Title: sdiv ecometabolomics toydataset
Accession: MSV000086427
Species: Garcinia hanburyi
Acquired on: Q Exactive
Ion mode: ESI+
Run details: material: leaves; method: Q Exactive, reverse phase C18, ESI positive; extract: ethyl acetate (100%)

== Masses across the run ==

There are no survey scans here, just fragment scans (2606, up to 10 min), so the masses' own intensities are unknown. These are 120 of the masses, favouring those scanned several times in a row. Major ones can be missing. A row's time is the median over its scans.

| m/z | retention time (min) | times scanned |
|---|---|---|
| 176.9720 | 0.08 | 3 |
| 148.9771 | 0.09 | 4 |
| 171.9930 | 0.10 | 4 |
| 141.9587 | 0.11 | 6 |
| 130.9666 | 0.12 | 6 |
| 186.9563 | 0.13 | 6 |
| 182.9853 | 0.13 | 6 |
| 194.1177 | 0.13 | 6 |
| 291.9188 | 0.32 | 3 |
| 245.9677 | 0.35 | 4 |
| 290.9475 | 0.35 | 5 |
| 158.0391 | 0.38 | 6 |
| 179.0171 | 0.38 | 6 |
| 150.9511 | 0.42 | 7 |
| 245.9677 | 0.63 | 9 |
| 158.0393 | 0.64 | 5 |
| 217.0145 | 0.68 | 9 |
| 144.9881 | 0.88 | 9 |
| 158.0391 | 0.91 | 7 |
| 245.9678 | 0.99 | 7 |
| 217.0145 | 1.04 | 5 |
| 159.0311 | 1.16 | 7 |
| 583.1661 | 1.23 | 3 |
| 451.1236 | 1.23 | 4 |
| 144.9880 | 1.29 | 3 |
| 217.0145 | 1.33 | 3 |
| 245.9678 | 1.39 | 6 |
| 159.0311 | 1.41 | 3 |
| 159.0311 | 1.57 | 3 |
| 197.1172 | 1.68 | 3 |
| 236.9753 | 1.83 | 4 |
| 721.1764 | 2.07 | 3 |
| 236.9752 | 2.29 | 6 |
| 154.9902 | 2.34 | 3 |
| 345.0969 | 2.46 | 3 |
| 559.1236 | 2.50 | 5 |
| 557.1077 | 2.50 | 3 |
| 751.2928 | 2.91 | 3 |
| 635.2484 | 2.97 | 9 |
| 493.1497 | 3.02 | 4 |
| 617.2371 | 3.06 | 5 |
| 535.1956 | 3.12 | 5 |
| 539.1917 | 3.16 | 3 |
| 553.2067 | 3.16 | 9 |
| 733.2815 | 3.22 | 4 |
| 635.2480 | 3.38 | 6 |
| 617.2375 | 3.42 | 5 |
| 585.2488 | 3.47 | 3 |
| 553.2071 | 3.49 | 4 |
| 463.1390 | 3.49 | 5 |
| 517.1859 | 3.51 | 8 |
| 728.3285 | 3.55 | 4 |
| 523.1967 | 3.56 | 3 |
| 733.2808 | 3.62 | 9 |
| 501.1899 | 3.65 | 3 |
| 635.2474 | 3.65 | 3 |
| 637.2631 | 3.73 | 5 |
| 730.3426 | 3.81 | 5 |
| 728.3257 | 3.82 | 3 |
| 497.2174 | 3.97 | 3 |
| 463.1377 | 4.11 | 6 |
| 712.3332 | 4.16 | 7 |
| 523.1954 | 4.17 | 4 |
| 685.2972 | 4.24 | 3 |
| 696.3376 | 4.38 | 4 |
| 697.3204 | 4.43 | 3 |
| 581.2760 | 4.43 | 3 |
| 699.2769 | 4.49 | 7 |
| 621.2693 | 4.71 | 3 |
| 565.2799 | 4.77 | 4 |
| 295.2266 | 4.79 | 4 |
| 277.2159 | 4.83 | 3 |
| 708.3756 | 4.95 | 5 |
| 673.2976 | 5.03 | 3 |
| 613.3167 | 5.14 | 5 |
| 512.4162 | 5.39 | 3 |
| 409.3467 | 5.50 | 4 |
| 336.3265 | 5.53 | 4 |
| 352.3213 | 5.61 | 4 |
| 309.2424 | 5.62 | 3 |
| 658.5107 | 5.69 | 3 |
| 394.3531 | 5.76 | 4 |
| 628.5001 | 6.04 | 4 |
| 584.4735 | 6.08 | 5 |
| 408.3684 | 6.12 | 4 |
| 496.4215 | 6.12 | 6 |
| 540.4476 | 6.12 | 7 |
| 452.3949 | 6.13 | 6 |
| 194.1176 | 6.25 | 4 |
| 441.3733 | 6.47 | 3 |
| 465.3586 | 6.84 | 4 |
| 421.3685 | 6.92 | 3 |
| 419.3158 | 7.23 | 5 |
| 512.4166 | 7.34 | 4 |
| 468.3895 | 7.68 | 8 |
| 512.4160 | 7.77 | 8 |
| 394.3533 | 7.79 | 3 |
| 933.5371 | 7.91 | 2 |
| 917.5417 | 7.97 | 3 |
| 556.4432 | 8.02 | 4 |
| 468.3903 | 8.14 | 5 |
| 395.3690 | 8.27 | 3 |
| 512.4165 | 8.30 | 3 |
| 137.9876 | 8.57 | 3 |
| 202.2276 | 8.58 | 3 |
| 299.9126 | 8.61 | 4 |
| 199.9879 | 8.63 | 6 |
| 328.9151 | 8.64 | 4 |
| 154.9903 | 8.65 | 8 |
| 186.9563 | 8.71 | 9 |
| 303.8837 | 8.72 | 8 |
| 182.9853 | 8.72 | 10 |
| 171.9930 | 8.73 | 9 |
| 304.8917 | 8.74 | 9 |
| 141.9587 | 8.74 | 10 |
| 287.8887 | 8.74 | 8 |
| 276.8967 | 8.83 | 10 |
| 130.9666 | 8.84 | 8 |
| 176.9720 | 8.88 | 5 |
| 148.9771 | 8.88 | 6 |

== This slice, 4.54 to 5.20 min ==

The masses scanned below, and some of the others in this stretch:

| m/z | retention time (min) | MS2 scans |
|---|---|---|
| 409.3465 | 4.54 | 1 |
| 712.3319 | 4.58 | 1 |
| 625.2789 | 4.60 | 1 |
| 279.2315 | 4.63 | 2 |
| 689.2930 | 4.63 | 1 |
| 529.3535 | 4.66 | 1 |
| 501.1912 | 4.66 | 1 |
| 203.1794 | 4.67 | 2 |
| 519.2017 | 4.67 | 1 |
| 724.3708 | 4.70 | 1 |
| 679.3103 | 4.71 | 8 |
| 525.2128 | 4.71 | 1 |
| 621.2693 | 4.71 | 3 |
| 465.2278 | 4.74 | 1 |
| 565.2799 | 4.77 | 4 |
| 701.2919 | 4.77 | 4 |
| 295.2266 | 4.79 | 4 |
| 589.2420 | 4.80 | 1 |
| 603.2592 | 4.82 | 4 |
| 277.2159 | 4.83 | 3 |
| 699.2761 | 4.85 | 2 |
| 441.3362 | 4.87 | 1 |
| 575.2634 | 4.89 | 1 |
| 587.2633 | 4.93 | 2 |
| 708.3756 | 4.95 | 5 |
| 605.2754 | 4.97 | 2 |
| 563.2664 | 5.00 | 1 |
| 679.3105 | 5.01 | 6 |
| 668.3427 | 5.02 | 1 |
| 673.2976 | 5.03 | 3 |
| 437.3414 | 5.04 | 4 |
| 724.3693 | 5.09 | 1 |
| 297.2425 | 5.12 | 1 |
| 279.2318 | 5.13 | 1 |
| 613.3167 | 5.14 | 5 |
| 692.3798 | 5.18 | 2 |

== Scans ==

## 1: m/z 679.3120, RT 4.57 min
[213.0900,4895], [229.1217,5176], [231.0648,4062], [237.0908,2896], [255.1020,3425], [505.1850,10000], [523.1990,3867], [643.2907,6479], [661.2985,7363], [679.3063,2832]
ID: Mass differences fit 2 H2O to 643.2907. Likely formula C38H46O11 ([M+H]+, ion C38H47O11+). Confidence 0.84.
Candidates for C38H46O11 [M+H]+, with the chance of each:
CC(=CCC12OC(C)(C)C3CC(C=C4C(=O)c5c(O)c6c(c(CC(O)C(C)(C)O)c5OC431)OC(C)(CC=CC(C)(C)O)C=C6)C2=O)OC=O (0.19)
none of these (0.81)

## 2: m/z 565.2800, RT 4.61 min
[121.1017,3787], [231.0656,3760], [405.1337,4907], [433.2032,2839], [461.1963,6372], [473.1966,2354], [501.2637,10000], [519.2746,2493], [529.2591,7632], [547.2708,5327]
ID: Fragments: 529.2591 C33H37O6+, 501.2637 C32H37O5+, 461.1963 C28H29O6+. The ion is C33H41O8+. Confidence 1.00.

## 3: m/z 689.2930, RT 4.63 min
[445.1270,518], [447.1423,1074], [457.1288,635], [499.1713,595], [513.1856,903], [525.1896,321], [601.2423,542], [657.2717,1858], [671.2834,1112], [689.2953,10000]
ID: Mass differences fit H2O to 671.2834.

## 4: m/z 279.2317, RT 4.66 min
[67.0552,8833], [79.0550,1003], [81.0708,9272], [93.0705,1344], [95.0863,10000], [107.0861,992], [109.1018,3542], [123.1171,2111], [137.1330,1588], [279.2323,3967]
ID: The ion is C18H31O2+. Confidence 1.00. Class: Fatty Acyls.

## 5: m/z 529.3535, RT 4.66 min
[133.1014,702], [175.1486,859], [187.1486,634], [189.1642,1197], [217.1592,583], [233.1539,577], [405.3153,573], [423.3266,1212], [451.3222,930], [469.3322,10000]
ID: Likely formula C32H48O6 ([M+H]+, ion C32H49O6+). Confidence 0.93. Class: Prenol lipids.

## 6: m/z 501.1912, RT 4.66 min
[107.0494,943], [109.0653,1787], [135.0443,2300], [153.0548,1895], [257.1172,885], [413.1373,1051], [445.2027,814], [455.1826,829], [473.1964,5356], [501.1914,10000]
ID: Mass differences fit CO to 473.1964. Tentative composition C30H29O7+. Confidence 0.78.

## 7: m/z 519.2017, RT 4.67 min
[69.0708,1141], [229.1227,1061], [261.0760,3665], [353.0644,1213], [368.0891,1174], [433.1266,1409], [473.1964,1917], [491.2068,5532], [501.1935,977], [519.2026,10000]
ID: Mass differences fit H2O to 501.1935, CO to 491.2068, CH2O2 to 473.1964. Tentative composition C30H31O8+. Confidence 0.55.

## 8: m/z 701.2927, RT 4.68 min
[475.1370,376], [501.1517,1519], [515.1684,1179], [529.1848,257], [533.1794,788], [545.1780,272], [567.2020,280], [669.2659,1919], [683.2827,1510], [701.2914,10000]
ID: Mass differences fit H2O to 683.2827, CH4O to 669.2659. Likely formula C38H46O11 ([M+Na]+, ion C38H46NaO11+). Another ion of the same compound would help confirm this. Confidence 0.80.

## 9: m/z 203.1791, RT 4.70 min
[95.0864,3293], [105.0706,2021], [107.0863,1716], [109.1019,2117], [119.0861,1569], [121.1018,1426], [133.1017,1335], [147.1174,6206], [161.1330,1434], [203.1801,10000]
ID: The ion is C15H23+. Confidence 1.00.

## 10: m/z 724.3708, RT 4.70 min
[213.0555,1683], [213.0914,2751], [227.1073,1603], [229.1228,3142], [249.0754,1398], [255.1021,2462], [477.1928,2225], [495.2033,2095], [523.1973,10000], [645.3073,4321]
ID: Ranked ion formulas (unconfirmed): C40H54NO11+, score 0.23.

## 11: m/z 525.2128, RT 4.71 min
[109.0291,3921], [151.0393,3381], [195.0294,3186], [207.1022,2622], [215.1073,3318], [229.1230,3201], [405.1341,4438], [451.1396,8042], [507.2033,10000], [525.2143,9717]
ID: Mass differences fit H2O to 507.2033. Fragments: 507.2033 C29H31O8+, 451.1396 C25H23O8+. Tentative composition C29H33O9+. Confidence 0.61.

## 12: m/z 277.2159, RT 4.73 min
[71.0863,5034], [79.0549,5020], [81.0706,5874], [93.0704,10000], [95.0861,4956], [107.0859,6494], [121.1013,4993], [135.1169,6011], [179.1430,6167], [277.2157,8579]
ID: The ion is C18H29O2+. Confidence 1.00.

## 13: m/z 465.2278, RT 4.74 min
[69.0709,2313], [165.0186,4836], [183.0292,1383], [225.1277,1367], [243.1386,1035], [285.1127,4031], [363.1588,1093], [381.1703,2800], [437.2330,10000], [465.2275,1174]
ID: Mass differences fit CO to 437.2330. Peaks explained: 437.2330 C27H33O5+, 381.1703 C23H25O5+, 285.1127 C17H17O4+, 165.0186 C8H5O4+. Likely formula C28H32O6 ([M+H]+, ion C28H33O6+). Confidence 0.80.
Candidates for C28H32O6 [M+H]+, with the chance of each:
CC(C)=CCC12OC(C)(C)C3CC(C=C4C(=O)c5c(O)cc6c(c5OC431)C(C)(C)C(C)O6)C2=O (0.32)
CC(C)=CCC12OC(C)(C)C3CC(C=C4C(=O)c5c(O)cc6c(c5OC431)CCC(C)(C)O6)C2=O (0.23)
bractatin, C=CC(C)(C)c1c(O)cc(O)c2c1OC13C(=CC4CC1C(C)(C)OC3(CC=C(C)C)C4=O)C2=O (0.10)
none of these (0.35)

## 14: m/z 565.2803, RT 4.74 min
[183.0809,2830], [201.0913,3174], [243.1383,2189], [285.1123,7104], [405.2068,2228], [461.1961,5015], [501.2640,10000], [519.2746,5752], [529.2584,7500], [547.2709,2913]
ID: Likely formula C33H40O8 ([M+H]+, ion C33H41O8+). Confidence 0.91.

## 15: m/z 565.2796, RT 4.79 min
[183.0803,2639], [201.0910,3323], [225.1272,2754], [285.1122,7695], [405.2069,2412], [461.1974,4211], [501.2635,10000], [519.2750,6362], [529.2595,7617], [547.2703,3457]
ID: Fragments: 529.2595 C33H37O6+, 519.2750 C32H39O6+, 501.2635 C32H37O5+, 285.1122 C17H17O4+. Likely formula C33H40O8 ([M+H]+, ion C33H41O8+). Confidence 0.91.

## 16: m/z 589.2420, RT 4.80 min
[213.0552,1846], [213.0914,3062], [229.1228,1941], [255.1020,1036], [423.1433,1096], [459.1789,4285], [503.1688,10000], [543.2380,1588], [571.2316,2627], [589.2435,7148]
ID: Mass differences fit H2O to 571.2316, CH2O2 to 543.2380. Ranked ion formulas (unconfirmed): C32H38NaO9+, score 0.56; C29H37N2O11+, score 0.31. If right, neutral C32H38O9, [M+Na]+.

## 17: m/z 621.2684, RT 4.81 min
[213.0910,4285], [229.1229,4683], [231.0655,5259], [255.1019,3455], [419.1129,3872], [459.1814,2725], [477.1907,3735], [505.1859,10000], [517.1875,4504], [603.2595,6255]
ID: Mass differences fit H2O to 603.2595. Ranked ion formulas (unconfirmed): C35H41O10+, score 0.79. If right, neutral C35H40O10, [M+H]+. If C35H41O10+: fragment formulas: 603.2595 C35H39O9+, 505.1859 C29H29O8+, 231.0655 C13H11O4+.

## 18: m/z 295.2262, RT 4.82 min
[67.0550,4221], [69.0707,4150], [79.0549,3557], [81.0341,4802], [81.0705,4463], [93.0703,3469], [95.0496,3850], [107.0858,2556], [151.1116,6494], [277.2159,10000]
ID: Mass differences fit H2O to 277.2159. Likely the lipid FA 18:3;O (C18H30O3, [M+H]+). Confidence 0.70.

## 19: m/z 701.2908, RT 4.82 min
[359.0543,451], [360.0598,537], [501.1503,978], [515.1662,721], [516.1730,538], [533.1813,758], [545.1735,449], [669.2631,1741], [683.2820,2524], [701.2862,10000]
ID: Fragments: 683.2820 C36H41F2N2O9+, 669.2631 C35H39F2N2O9+, 545.1735 C27H27F2N2O8+. Formula C36H42F2N2O10 ([M+H]+), rings plus double bonds: 16. No structure assigned.

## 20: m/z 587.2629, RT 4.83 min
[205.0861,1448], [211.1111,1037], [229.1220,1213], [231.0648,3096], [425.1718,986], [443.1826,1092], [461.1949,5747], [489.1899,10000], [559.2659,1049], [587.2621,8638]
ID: Likely formula C33H40O8 ([M+Na]+, ion C33H40NaO8+). Another ion of the same compound would help confirm this. Confidence 0.84.

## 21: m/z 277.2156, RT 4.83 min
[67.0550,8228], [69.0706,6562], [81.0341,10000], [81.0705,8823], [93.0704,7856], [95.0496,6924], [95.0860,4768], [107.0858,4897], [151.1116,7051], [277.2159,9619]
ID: Elutes with scan 18, and the two masses fit one molecule, C18H30O3, as [M+H]+ there and [M+H-H2O]+ here. That would make the ion C18H29O2+.

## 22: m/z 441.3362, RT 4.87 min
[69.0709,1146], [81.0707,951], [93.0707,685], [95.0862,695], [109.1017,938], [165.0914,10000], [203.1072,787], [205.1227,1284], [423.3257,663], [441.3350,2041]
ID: [M+H]+ of C29H44O3; a weak lead is 13'-hydroxy-alpha-tocotrienol, CC(=CCCC(C)=CCCC(C)=CCCC1(C)CCc2c(C)c(O)c(C)c(C)c2O1)CO or something close to it. Confidence 0.51.
Candidates for C29H44O3 [M+H]+, with the chance of each:
13'-hydroxy-alpha-tocotrienol, CC(=CCCC(C)=CCCC(C)=CCCC1(C)CCc2c(C)c(O)c(C)c(C)c2O1)CO (0.34)
Vatiquinone, CC(C)=CCCC(C)=CCCC(C)=CCCC(C)(O)CCC1=C(C)C(=O)C(C)=C(C)C1=O (0.06)
none of these (0.60)

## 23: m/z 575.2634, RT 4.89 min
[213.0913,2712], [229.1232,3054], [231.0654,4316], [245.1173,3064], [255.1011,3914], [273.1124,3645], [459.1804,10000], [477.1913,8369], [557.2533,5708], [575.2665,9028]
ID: Mass differences fit H2O to 557.2533. Ranked ion formulas (unconfirmed): C34H39O8+, score 0.85.

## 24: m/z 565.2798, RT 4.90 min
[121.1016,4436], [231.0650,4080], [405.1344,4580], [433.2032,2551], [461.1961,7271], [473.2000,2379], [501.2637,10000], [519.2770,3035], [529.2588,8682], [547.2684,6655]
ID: The ion is C33H41O8+. Confidence 1.00.

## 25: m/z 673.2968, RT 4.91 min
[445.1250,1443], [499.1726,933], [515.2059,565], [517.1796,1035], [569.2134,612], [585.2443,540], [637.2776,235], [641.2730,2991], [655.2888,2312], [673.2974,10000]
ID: Mass differences fit H2O to 655.2888, CH4O to 641.2730.

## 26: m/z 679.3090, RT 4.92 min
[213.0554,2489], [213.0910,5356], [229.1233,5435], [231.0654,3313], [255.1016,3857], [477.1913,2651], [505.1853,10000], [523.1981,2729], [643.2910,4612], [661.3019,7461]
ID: Mass differences fit H2O to 661.3019, 2 H2O to 643.2910. Assigned product ions: 661.3019 C38H45O10+, 505.1853 C29H29O8+, 229.1233 C15H17O2+. Likely formula C38H46O11 ([M+H]+, ion C38H47O11+). Confidence 0.85.
Candidates for C38H46O11 [M+H]+, with the chance of each:
CC(=CCC12OC(C)(C)C3CC(C=C4C(=O)c5c(O)c6c(c(CC(O)C(C)(C)O)c5OC431)OC(C)(CC=CC(C)(C)O)C=C6)C2=O)OC=O (0.19)
none of these (0.81)

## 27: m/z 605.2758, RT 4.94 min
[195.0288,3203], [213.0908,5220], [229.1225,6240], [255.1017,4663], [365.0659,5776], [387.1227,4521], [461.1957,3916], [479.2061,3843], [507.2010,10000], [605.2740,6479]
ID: Tentative composition C35H41O9+. Confidence 0.74.

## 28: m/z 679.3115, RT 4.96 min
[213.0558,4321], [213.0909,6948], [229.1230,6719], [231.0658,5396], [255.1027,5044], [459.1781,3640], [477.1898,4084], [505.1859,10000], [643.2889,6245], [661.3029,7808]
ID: Mass differences fit H2O to 661.3029. Likely formula C38H46O11 ([M+H]+, ion C38H47O11+). Confidence 0.83.
Candidates for C38H46O11 [M+H]+, with the chance of each:
CC(=CCC12OC(C)(C)C3CC(C=C4C(=O)c5c(O)c6c(c(CC(O)C(C)(C)O)c5OC431)OC(C)(CC=CC(C)(C)O)C=C6)C2=O)OC=O (0.19)
none of these (0.81)

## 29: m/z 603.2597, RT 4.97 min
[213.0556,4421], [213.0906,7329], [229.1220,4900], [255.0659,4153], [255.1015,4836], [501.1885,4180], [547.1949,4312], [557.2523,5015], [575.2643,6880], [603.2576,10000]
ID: Mass differences fit CO to 575.2643. Ranked ion formulas (unconfirmed): C28H44O12P+, score 0.22.

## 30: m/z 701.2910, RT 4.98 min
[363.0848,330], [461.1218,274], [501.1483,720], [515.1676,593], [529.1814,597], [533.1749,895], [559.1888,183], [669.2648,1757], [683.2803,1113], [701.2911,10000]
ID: Mass differences fit H2O to 683.2803, CH4O to 669.2648. Tentative composition C38H46NaO11+. Another ion of the same compound would help confirm this.

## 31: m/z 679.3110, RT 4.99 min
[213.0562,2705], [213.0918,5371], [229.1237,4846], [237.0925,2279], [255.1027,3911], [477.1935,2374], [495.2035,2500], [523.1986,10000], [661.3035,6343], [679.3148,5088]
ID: Mass differences fit H2O to 661.3035. Likely formula C38H46O11 ([M+H]+, ion C38H47O11+). Confidence 0.84.
Candidates for C38H46O11 [M+H]+, with the chance of each:
CC(=CCC12OC(C)(C)C3CC(C=C4C(=O)c5c(O)c6c(c(CC(O)C(C)(C)O)c5OC431)OC(C)(CC=CC(C)(C)O)C=C6)C2=O)OC=O (0.19)
none of these (0.81)

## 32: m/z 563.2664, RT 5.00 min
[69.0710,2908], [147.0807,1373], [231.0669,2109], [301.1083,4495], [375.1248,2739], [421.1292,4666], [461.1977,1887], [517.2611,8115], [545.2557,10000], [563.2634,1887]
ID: Mass differences fit H2O to 545.2557, CH2O2 to 517.2611. Ranked ion formulas (unconfirmed): C33H39O8+, score 0.47; C34H35N4O4+, score 0.09.

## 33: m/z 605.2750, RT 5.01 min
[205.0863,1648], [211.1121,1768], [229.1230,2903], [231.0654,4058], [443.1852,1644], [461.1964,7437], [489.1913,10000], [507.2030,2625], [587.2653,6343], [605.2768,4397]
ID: Mass differences fit H2O to 587.2653. Assigned product ions: 489.1913 C29H29O7+, 461.1964 C28H29O6+. Tentative composition C35H41O9+. Confidence 0.72.

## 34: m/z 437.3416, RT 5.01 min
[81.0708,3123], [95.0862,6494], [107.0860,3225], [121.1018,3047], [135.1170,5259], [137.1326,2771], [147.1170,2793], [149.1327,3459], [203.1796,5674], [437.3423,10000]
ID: The ion is C30H45O2+. Confidence 0.99.

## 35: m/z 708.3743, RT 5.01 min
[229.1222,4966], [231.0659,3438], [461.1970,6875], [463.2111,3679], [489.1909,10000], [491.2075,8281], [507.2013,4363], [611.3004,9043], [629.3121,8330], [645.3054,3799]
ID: Ranked ion formulas (unconfirmed): C40H54NO10+, score 0.39.

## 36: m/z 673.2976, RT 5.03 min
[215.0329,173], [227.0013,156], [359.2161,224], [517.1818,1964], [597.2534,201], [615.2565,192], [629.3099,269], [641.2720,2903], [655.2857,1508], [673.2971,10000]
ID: Mass differences fit H2O to 655.2857, CH4O to 641.2720.

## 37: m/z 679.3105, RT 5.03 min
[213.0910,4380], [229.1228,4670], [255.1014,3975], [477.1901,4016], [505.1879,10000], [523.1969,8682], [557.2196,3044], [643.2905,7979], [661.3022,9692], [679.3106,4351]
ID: Mass differences fit H2O to 661.3022, 2 H2O to 643.2905. Likely formula C38H46O11 ([M+H]+, ion C38H47O11+). Confidence 0.85. Class: Benzopyrans.
Candidates for C38H46O11 [M+H]+, with the chance of each:
CC(=CCC12OC(C)(C)C3CC(C=C4C(=O)c5c(O)c6c(c(CC(O)C(C)(C)O)c5OC431)OC(C)(CC=CC(C)(C)O)C=C6)C2=O)OC=O (0.19)
none of these (0.81)

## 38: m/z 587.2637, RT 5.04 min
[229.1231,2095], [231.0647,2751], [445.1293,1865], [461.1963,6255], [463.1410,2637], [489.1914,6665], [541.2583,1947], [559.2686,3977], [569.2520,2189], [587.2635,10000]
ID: Mass differences fit H2O to 569.2520, CO to 559.2686, CH2O2 to 541.2583. Tentative composition C35H39O8+. Confidence 0.53.

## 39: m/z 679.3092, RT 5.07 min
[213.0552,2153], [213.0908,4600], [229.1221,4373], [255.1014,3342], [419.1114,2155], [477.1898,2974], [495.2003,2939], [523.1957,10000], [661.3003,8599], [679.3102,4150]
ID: Mass differences fit H2O to 661.3003. Likely formula C38H46O11 ([M+H]+, ion C38H47O11+). Confidence 0.84.
Candidates for C38H46O11 [M+H]+, with the chance of each:
CC(=CCC12OC(C)(C)C3CC(C=C4C(=O)c5c(O)c6c(c(CC(O)C(C)(C)O)c5OC431)OC(C)(CC=CC(C)(C)O)C=C6)C2=O)OC=O (0.19)
none of these (0.81)

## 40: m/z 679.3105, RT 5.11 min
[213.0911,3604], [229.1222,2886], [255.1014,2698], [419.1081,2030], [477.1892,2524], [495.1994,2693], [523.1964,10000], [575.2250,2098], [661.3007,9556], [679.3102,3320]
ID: Mass differences fit H2O to 661.3007. Assigned ions: 661.3007 C38H45O10+, 523.1964 C29H31O9+. Likely formula C38H46O11 ([M+H]+, ion C38H47O11+). Confidence 0.84.
Candidates for C38H46O11 [M+H]+, with the chance of each:
CC(=CCC12OC(C)(C)C3CC(C=C4C(=O)c5c(O)c6c(c(CC(O)C(C)(C)O)c5OC431)OC(C)(CC=CC(C)(C)O)C=C6)C2=O)OC=O (0.19)
none of these (0.81)

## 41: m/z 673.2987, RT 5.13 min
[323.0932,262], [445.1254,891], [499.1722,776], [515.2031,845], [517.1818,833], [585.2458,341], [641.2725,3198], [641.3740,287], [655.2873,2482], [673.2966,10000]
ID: Mass differences fit H2O to 655.2873, CH4O to 641.2725. Ranked ion formulas (unconfirmed): C34H45N2O12+, score 0.41.

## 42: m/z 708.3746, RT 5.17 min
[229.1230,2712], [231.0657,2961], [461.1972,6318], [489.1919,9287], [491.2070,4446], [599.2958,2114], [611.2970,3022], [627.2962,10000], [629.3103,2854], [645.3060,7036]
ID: Assigned product ions: 645.3060 C38H45O9+, 627.2962 C38H43O8+, 491.2070 C29H31O7+, 489.1919 C29H29O7+, 461.1972 C28H29O6+, 231.0657 C13H11O4+. Tentative composition C40H54NO10+. Confidence 0.58.

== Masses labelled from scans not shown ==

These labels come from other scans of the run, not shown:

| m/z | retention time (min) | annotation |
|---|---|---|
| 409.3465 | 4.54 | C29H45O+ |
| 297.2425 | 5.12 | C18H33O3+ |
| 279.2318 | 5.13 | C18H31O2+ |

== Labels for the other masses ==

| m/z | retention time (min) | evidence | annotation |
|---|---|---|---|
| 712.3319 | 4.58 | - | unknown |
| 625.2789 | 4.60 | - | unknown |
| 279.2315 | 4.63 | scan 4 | C18H31O2+ |
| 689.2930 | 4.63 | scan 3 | unknown |
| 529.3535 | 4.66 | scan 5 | probably C32H48O6 [M+H]+ |
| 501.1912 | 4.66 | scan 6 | tentatively C30H29O7+ |
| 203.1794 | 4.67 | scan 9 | C15H23+ |
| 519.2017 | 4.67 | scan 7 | tentatively C30H31O8+ |
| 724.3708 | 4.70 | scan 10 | unknown |
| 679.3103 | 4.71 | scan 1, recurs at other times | probably C38H46O11 [M+H]+ (perhaps background, or a peak's tail) |
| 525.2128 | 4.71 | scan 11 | tentatively C29H33O9+ |
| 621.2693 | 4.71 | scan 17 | unknown |
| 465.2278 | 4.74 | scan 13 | probably C28H32O6 [M+H]+ |
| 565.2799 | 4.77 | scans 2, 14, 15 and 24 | probably C33H40O8 [M+H]+ |
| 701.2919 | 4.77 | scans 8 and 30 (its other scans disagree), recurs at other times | probably C38H46O11 [M+Na]+ (perhaps background, or a peak's tail) |
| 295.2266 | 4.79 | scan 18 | likely FA 18:3;O, C18H30O3 [M+H]+ |
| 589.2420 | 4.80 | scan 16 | unknown |
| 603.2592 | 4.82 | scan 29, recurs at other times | unknown (perhaps background, or a peak's tail) |
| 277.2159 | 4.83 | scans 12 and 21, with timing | probably [M+H-H2O]+ of the molecule that gives 295.2266 (likely FA 18:3;O) |
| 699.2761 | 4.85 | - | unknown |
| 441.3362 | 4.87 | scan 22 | tentatively 13'-hydroxy-alpha-tocotrienol or an isomer, C29H44O3 [M+H]+ |
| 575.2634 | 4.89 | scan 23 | unknown |
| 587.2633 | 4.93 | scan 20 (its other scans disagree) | probably C33H40O8 [M+Na]+ |
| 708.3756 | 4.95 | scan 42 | tentatively C40H54NO10+ |
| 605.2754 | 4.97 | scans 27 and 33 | tentatively C35H41O9+ |
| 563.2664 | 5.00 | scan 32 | unknown |
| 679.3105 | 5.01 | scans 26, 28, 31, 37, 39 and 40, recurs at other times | probably C38H46O11 [M+H]+ (perhaps background, or a peak's tail) |
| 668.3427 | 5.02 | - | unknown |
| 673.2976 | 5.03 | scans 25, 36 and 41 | unknown |
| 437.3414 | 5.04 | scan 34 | C30H45O2+ |
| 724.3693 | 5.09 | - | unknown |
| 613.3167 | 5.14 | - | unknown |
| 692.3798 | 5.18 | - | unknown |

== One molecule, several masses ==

- At 4.79 min, 2 masses probably come from one molecule, likely FA 18:3;O (C18H30O3): 295.2266 [M+H]+ and 277.2159 [M+H-H2O]+.